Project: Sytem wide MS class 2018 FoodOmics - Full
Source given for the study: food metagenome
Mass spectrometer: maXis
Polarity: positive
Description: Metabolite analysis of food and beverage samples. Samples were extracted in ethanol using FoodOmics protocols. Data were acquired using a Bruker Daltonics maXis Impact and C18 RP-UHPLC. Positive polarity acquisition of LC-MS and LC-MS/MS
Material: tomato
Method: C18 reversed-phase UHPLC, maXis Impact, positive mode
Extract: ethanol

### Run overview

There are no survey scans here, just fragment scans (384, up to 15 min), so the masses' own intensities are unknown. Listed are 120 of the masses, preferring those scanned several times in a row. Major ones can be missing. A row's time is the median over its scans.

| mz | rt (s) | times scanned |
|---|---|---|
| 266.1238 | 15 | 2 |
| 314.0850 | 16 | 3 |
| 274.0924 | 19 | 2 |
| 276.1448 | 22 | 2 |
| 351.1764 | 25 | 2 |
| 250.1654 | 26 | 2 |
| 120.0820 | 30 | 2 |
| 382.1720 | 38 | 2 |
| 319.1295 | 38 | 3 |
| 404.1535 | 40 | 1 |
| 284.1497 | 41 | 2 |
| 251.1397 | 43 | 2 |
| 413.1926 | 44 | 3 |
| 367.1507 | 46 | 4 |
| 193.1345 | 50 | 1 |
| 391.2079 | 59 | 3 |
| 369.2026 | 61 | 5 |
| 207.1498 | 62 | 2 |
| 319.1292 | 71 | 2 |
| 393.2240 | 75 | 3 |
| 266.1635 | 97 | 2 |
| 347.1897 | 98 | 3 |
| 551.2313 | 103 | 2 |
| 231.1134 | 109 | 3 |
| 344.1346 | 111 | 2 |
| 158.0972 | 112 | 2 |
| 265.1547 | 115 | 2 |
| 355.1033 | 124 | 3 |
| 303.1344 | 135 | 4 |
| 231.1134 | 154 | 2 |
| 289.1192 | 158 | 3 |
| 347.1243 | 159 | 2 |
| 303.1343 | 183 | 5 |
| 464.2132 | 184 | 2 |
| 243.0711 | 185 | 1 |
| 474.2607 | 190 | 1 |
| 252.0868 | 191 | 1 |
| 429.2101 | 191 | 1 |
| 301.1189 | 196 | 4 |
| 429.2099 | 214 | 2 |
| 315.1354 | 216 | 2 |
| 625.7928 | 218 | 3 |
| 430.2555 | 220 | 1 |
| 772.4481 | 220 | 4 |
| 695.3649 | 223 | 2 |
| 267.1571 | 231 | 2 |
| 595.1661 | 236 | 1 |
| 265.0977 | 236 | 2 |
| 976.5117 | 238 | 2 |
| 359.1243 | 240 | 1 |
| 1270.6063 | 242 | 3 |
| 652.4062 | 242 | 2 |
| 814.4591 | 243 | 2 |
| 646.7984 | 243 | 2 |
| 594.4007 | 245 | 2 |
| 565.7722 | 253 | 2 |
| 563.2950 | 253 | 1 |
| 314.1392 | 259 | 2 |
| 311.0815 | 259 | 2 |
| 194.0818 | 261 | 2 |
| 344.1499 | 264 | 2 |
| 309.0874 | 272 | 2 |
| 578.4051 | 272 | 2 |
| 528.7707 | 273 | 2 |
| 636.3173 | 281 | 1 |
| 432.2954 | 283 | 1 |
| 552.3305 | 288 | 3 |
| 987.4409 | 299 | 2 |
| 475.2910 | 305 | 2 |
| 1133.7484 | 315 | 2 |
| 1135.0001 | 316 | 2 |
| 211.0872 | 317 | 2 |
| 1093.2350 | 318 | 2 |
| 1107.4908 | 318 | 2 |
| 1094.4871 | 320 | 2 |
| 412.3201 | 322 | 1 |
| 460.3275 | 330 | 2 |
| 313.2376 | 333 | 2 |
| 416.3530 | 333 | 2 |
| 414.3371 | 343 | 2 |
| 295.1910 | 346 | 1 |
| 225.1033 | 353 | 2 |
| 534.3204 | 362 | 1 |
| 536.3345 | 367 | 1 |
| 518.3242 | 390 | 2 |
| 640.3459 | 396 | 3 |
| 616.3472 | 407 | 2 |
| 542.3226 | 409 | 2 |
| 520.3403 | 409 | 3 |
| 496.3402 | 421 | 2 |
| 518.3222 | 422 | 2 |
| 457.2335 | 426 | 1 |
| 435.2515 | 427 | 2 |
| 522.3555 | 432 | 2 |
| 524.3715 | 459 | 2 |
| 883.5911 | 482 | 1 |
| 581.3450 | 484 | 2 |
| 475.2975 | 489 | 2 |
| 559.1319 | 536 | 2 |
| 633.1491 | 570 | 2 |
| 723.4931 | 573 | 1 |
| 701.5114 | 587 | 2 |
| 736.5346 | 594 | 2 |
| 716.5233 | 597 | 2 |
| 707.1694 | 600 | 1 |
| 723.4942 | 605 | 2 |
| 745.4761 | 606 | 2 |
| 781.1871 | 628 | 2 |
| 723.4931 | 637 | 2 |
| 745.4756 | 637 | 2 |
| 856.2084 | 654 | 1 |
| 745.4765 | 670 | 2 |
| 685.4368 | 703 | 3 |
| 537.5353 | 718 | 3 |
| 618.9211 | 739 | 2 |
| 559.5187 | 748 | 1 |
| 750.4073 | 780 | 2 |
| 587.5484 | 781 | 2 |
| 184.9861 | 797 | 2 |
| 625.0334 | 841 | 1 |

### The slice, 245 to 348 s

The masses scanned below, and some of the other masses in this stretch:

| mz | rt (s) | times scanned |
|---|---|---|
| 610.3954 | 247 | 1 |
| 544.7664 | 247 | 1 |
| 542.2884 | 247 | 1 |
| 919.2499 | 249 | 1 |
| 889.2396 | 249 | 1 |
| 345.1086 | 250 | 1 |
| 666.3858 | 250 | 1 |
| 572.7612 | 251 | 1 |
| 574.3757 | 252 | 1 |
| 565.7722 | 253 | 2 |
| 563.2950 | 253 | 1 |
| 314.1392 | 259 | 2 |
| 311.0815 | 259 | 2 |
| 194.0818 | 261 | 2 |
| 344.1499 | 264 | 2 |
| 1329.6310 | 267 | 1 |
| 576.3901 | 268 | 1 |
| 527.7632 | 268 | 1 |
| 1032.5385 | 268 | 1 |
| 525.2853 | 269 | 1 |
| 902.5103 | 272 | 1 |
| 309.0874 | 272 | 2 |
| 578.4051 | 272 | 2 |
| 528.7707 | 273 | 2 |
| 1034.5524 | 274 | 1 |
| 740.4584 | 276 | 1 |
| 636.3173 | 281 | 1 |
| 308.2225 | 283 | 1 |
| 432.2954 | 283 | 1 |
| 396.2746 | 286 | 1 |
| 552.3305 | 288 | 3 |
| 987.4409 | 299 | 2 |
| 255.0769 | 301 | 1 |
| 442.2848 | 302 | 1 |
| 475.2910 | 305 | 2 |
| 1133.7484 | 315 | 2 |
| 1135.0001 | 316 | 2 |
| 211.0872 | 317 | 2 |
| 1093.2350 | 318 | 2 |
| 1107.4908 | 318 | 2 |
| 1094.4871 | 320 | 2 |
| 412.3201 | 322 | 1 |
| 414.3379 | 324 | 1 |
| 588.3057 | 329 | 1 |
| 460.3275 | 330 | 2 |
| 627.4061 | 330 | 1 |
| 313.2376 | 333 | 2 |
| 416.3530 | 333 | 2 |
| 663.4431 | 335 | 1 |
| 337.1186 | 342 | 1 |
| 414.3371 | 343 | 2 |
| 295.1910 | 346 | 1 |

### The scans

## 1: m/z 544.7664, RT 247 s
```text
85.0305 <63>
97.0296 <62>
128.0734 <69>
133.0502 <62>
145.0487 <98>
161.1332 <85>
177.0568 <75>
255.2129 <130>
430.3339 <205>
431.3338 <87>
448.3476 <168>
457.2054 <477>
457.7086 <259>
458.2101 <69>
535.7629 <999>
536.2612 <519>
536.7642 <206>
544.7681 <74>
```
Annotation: Low-mass fragments fit 161.1332 C12H17+, 97.0296 C5H5O2+. No formula scored well. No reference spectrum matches.

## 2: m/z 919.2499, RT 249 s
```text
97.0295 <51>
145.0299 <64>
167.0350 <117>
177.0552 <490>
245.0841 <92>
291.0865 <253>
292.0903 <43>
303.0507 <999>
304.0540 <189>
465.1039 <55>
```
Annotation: The ion is C42H47O23+. Class: Flavonoids.
Peak formulas, by exact mass:
- 465.1039 = C21H21O12+
- 303.0507 = C15H11O7+
- 177.0552 = C10H9O3+
- 167.0350 = C8H7O4+
- 145.0299 = C9H5O2+
- 97.0295 = C5H5O2+

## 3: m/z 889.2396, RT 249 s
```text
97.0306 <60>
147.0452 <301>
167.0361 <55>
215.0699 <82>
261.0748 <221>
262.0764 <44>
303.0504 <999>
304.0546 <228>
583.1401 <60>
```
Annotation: The ion is C41H45O22+. Class: Flavonoids.
Peak formulas, by exact mass:
- 583.1401 = C18H31O21+
- 303.0504 = C15H11O7+
- 147.0452 = C9H7O2+

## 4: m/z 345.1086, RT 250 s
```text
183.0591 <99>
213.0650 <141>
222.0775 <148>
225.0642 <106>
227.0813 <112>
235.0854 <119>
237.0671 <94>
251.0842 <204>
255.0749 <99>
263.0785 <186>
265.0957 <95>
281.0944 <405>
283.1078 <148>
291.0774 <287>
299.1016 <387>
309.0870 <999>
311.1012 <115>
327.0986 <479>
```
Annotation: Likely formula C17H16N2O6 ([M+H]+, ion C17H17N2O6+).

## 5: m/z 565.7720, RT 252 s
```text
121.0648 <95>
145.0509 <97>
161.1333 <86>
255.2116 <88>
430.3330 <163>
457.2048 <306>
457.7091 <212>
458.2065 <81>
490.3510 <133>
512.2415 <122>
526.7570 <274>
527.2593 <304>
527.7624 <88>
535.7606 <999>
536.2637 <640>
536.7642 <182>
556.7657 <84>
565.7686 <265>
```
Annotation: Low-mass fragments fit 161.1333 C12H17+. No formula scored well. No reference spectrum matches.

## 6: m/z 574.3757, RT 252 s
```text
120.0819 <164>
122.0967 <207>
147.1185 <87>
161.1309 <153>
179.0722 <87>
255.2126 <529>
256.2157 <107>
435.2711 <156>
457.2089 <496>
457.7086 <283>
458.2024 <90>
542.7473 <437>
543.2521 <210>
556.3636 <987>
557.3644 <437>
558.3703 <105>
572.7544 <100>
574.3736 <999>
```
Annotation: Low-mass fragments fit 122.0967 C8H12N+, 120.0819 C8H10N+. Often a marker: 120.0819 (phenylalanine immonium); isomers are possible. No formula scored well. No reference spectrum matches.

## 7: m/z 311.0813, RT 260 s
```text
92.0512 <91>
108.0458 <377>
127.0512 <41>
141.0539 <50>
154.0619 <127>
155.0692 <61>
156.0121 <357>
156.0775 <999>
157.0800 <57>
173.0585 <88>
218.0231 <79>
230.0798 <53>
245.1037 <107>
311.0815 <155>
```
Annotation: [M+H]+ of C12H14N4O4S, probably Sulfadimethoxine, COc1cc(NS(=O)(=O)c2ccc(N)cc2)nc(OC)n1. Class: Benzene and substituted derivatives.
Peak formulas, by exact mass:
- 311.0815 = C12H15N4O4S+ (precursor)
- 245.1037 = C12H13N4O2+ (H2O2S lost)
- 156.0775 = C6H10N3O2+ from *Nc1cc(OC)nc(OC)n1
- 156.0121 = C6H6NO2S+ from *S(=O)(=O)c1ccc(N)cc1
- 154.0619 = C6H8N3O2+ from *Nc1cc(OC)nc(OC)n1
- 127.0512 = C5H7N2O2+
- 108.0458 = C6H6NO+
Candidates for C12H14N4O4S [M+H]+, with the chance of each:
- Sulfadimethoxine, COc1cc(NS(=O)(=O)c2ccc(N)cc2)nc(OC)n1 (0.79)
- sulphamoprine, COc1cc(OC)nc(NS(=O)(=O)c2ccc(N)cc2)n1 (0.09)
- Sulfadoxine, COc1ncnc(NS(=O)(=O)c2ccc(N)cc2)c1OC (0.05)
- something else (0.07)

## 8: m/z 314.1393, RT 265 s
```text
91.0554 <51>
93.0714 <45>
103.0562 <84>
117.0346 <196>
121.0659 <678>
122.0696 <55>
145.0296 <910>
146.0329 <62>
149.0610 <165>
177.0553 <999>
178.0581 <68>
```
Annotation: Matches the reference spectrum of feruloyltyramine. Formula C18H19NO4, ion [M+H]+, structure O(C)c1cc(C=CC(=O)NCCc2ccc(O)cc2)ccc1O. Isomers are not excluded. Class: Benzenoids / Phenols.
Peak formulas, by exact mass:
- 177.0553 = C10H9O3+ feruloyl acylium
- 149.0610 = C9H9O2+ from *C=Cc1ccc(O)c(OC)c1
- 145.0296 = C9H5O2+
- 121.0659 = C8H9O+ from *CCc1ccc(O)cc1
- 117.0346 = C8H5O+
- 93.0714 = C7H9+
- 91.0554 = C7H7+ benzyl/tropylium

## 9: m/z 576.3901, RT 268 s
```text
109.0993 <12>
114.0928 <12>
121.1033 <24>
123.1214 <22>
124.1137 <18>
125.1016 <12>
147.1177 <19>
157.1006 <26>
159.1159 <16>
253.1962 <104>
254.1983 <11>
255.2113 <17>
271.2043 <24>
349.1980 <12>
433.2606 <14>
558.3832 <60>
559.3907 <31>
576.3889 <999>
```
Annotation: Losses from the precursor: H2O to 558.3832. Low-mass fragments fit 147.1177 C11H15+. No formula scored well. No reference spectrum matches.

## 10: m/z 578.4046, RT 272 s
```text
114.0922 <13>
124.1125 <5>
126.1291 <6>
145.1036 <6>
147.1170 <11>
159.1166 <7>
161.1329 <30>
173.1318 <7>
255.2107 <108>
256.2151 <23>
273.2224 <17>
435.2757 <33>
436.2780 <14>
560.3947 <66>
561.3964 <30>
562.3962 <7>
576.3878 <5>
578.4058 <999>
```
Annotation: The ion is C33H56NO7+. A better scan would help confirm this.

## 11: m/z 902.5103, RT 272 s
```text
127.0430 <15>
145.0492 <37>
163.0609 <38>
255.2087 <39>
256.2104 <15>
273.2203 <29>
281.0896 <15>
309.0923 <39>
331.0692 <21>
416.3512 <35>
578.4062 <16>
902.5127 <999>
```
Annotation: [M+H]+ of C45H75NO17; a weak lead is CC1CCC2(NC1)OC1CC3C4CCC5CC(OC6OC(CO)C(OC7OC(CO)C(O)C(O)C7OC7OC(CO)C(O)C(O)C7O)C(O)C6O)CCC5(C)C4CCC3(C)C1C2C or something close to it.
Peak formulas, by exact mass:
- 902.5127 = C45H76NO17+ (precursor)
- 331.0692 = C13H15O10+
- 309.0923 = C22H13O2+
- 281.0896 = C10H17O9+
- 163.0609 = C6H11O5+
- 127.0430 = C9H5N+•
Candidates for C45H75NO17 [M+H]+, with the chance of each:
- CC1CCC2(NC1)OC1CC3C4CCC5CC(OC6OC(CO)C(OC7OC(CO)C(O)C(O)C7OC7OC(CO)C(O)C(O)C7O)C(O)C6O)CCC5(C)C4CCC3(C)C1C2C (0.42)
- CC1CCC2(NC1)OC1CC3C4CCC5(C)CCC(OC6OC(CO)C(OC7OC(CO)C(O)C(O)C7OC7OC(CO)C(O)C(O)C7O)C(O)C6O)CC5C4CCC3(C)C1C2C (0.06)
- something else (0.52)

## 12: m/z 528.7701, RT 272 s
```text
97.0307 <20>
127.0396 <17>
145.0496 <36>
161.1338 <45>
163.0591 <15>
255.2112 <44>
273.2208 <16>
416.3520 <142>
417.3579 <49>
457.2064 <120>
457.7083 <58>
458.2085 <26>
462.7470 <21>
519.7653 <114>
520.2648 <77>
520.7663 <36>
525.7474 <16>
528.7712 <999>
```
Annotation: Low-mass fragments fit 161.1338 C12H17+, 127.0396 C6H7O3+. No formula scored well. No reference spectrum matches.

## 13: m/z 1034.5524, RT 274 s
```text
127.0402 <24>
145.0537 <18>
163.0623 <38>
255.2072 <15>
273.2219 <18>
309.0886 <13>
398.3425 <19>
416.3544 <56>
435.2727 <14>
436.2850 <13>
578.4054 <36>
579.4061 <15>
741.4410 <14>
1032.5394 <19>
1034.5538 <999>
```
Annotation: Likely Tomatine, CC1CCC2(NC1)OC1CC3C4CCC5CC(OC6OC(CO)C(OC7OC(CO)C(O)C(OC8OCC(O)C(O)C8O)C7OC7OC(CO)C(O)C(O)C7O)C(O)C6O)CCC5(C)C4CCC3(C)C1C2C or a close isomer (C50H83NO21, [M+H]+). Class: Steroids and steroid derivatives.
Peak formulas, by exact mass:
- 1034.5538 = C50H84NO21+ (precursor)
- 435.2727 = C32H35O+
- 416.3544 = C27H46NO2+
- 398.3425 = C27H44NO+
- 273.2219 = C19H29O+
- 145.0537 = C9H7NO+•
- 127.0402 = C6H7O3+

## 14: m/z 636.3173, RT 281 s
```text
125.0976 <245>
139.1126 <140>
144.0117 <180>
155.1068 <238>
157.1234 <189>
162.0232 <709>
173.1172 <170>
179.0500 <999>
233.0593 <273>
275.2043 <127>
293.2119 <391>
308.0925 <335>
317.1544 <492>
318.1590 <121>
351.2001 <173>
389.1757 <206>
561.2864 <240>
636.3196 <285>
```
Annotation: Likely formula C28H49N3O11S ([M+H]+, ion C28H50N3O11S+). Class: Carboxylic acids and derivatives.
Peak formulas, by exact mass:
- 636.3196 = C28H50N3O11S+ (precursor)
- 561.2864 = C26H45N2O9S+ (C2H5NO2 lost)
- 389.1757 = C17H29N2O6S+
- 351.2001 = C20H31O3S+
- 293.2119 = C18H29O3+
- 162.0232 = C5H8NO3S+
- 157.1234 = C9H17O2+
- 155.1068 = C9H15O2+
- 144.0117 = C5H6NO2S+
- 139.1126 = C9H15O+
- 125.0976 = C8H13O+

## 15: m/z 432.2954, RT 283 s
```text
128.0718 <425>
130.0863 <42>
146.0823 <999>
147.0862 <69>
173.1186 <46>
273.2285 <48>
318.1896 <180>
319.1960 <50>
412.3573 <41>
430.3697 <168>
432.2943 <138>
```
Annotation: Ion formula probably C22H42NO7+.
Peak formulas, by exact mass:
- 432.2943 = C22H42NO7+ (precursor)
- 173.1186 = C9H17O3+
- 146.0823 = C6H12NO3+
- 130.0863 = C6H12NO2+
- 128.0718 = C6H10NO2+

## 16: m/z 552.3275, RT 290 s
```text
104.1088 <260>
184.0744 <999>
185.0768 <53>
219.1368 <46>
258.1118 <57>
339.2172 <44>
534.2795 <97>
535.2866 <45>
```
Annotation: Tentatively the lipid LPC 18:2;O2 (C26H50NO9P, [M+H]+).
Peak formulas, by exact mass:
- 339.2172 = C19H31O5+
- 258.1118 = C8H21NO6P+
- 184.0744 = C5H15NO4P+

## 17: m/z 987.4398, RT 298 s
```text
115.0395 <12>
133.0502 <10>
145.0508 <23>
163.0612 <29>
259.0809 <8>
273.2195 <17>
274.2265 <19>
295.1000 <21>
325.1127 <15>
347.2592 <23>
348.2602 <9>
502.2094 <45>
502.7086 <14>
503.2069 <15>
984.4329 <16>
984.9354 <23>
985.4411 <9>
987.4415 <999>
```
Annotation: Likely formula C45H72O22 ([M+Na]+, ion C45H72NaO22+). This ion alone may not settle the call.
Peak formulas, by exact mass:
- 987.4415 = C45H72NaO22+ (precursor)
- 502.2094 = C23H34O12+•
- 325.1127 = C10H22NaO10+
- 273.2195 = C17H30NaO+
- 259.0809 = C9H16NaO7+
- 163.0612 = C6H11O5+
- 145.0508 = C6H9O4+
- 133.0502 = C5H9O4+
- 115.0395 = C5H7O3+

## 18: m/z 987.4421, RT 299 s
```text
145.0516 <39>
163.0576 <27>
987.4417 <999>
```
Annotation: The ion is C45H72NaO22+. This ion alone may not settle the call.

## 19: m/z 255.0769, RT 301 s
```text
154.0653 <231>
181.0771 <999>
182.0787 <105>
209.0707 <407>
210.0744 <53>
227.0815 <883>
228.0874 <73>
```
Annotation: Ion formula probably C14H11N2O3+. This spectrum alone may not be enough to confirm it.

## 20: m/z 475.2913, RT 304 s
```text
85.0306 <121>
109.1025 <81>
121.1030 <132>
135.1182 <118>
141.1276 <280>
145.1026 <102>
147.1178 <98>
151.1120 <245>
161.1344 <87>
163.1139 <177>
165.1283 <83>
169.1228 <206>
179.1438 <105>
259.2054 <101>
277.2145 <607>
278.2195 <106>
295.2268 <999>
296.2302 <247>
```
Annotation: Low-mass fragments fit 165.1283 C11H17O+, 147.1178 C11H15+, 145.1026 C11H13+, 135.1182 C10H15+, 109.1025 C8H13+. No formula scored well. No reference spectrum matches.

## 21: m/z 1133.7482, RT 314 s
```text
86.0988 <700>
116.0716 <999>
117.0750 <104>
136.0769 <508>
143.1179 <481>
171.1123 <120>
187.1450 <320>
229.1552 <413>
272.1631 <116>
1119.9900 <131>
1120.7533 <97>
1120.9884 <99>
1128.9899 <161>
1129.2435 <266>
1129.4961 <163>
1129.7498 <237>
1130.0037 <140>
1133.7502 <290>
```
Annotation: Low-mass fragments fit 136.0769 C8H10NO+, 116.0716 C5H10NO2+. Often a marker: 136.0769 (tyrosine immonium); isomers are possible. No formula scored well. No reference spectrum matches.

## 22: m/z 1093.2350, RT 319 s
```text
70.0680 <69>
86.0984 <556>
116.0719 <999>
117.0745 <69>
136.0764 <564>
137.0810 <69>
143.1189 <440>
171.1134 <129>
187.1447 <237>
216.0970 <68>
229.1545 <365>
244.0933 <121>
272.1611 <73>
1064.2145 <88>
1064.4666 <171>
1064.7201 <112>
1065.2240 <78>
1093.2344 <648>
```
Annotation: Low-mass fragments fit 143.1189 C7H15N2O+, 136.0764 C8H10NO+, 116.0719 C5H10NO2+. Often a marker: 136.0764 (tyrosine immonium); isomers are possible. No formula scored well. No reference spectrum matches.

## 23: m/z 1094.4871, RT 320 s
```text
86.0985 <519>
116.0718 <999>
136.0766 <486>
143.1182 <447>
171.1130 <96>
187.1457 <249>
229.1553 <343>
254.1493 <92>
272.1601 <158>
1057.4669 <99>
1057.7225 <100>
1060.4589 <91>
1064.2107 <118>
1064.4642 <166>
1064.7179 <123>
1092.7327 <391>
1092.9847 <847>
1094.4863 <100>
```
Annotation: Low-mass fragments fit 136.0766 C8H10NO+, 116.0718 C5H10NO2+. Often a marker: 136.0766 (tyrosine immonium); isomers are possible. No formula scored well. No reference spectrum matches.

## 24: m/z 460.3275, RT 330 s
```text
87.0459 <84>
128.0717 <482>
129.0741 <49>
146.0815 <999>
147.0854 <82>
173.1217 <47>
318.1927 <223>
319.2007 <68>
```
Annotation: Low-mass fragments fit 146.0815 C6H12NO3+, 128.0717 C6H10NO2+. Candidate ion formulas, none certain: C24H46NO7+ 0.44. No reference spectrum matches.

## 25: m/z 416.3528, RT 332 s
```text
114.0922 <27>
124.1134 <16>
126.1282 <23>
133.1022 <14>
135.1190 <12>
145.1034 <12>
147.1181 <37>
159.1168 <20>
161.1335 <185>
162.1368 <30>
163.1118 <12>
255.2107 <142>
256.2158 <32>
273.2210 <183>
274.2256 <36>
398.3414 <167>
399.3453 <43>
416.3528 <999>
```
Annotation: Tomatidine, C27H45NO2, [M+H]+, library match (level 2). SMILES CC1CCC2(NC1)OC1CC3C4CCC5CC(O)CCC5(C)C4CCC3(C)C1C2C No standard was run, so an isomer is possible. Class: Lipids and lipid-like molecules > Steroids and steroid derivatives.
Peak formulas, by exact mass:
- 416.3528 = C27H46NO2+ (precursor)
- 161.1335 = C12H17+
- 159.1168 = C12H15+
- 147.1181 = C11H15+
- 126.1282 = C8H16N+
- 124.1134 = C8H14N+
- 114.0922 = C6H12NO+

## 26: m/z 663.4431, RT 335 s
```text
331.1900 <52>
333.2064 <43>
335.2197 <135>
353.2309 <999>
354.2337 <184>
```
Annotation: Candidate ion formulas, none certain: C36H64NaO9+ 0.12. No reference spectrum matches.

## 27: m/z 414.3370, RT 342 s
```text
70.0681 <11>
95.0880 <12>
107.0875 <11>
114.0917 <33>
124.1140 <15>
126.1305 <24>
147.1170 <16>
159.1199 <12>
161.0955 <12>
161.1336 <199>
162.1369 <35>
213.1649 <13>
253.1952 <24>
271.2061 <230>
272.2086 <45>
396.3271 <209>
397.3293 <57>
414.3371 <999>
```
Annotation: Losses from the precursor: H2O to 396.3271. Candidate ion formulas, none certain: C27H44NO2+ 0.96. Top candidate: [M+H]+ of C27H43NO2. Assuming C27H44NO2+: assigned product ions: 396.3271 C27H42NO+, 271.2061 C19H27O+, 213.1649 C16H21+, 161.1336 C12H17+, 147.1170 C11H15+, 114.0917 C6H12NO+. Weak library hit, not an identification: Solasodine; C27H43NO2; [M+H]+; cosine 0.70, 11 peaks.

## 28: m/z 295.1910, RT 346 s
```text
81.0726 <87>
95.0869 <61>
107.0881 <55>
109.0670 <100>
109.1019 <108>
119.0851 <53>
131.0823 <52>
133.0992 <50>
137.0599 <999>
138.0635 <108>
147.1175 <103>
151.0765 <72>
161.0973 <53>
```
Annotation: Ion formula probably C17H27O4+. This spectrum alone may not be enough to confirm it.
Peak formulas, by exact mass:
- 161.0973 = C11H13O+
- 151.0765 = C9H11O2+
- 147.1175 = C11H15+
- 137.0599 = C8H9O2+
- 109.1019 = C8H13+
- 95.0869 = C7H11+

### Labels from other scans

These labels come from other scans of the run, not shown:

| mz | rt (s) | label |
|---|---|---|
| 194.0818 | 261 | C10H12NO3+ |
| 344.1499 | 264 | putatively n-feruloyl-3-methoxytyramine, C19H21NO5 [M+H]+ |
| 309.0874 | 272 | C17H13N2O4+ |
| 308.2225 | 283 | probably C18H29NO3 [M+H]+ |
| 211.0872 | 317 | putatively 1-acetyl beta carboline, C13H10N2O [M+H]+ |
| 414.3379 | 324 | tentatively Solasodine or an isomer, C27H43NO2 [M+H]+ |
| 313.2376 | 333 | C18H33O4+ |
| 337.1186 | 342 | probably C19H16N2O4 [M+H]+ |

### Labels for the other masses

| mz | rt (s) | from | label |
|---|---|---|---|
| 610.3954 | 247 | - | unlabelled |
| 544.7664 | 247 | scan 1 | unlabelled |
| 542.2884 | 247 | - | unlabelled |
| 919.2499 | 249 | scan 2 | C42H47O23+ |
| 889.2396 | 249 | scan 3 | C41H45O22+ |
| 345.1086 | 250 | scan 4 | probably C17H16N2O6 [M+H]+ |
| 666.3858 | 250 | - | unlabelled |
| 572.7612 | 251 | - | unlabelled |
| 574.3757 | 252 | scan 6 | unlabelled |
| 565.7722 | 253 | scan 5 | unlabelled |
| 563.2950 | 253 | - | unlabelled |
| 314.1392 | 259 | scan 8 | putatively feruloyltyramine, C18H19NO4 [M+H]+ |
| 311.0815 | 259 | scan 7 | likely Sulfadimethoxine, C12H14N4O4S [M+H]+, often an added standard |
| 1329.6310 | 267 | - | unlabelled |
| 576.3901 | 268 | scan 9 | unlabelled |
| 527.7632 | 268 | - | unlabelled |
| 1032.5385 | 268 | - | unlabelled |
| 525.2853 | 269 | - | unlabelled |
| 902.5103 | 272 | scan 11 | tentatively CC1CCC2(NC1)OC1CC3C4CCC5CC(OC6OC(CO)C(OC7OC(CO)C(O)C(O)C7OC7OC(CO)C(O)C(O)C7O)C(O)C6O)CCC5(C)C4CCC3(C)C1C2C or an isomer, C45H75NO17 [M+H]+ |
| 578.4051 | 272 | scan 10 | probably C33H56NO7+ |
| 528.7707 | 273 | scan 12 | unlabelled |
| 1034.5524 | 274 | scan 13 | likely Tomatine or an isomer, C50H83NO21 [M+H]+ |
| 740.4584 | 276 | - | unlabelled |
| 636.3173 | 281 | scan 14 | probably C28H49N3O11S [M+H]+ |
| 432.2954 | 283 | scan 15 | tentatively C22H42NO7+ |
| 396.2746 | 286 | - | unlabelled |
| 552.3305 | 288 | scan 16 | tentatively LPC 18:2;O2, C26H50NO9P [M+H]+ |
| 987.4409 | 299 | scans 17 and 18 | probably C45H72O22 [M+Na]+ |
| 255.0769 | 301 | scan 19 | tentatively C14H11N2O3+ |
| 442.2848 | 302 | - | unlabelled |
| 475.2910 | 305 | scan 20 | unlabelled |
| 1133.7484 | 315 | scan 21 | unlabelled |
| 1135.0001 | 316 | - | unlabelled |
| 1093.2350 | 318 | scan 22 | unlabelled |
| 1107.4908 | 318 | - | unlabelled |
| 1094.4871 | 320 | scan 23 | unlabelled |
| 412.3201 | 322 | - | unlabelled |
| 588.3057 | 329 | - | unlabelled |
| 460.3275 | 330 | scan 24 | unlabelled |
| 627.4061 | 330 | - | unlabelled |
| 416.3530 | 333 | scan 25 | putatively Tomatidine, C27H45NO2 [M+H]+ |
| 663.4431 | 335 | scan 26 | unlabelled |
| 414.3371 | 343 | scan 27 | unlabelled |
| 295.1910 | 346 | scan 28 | tentatively C17H27O4+ |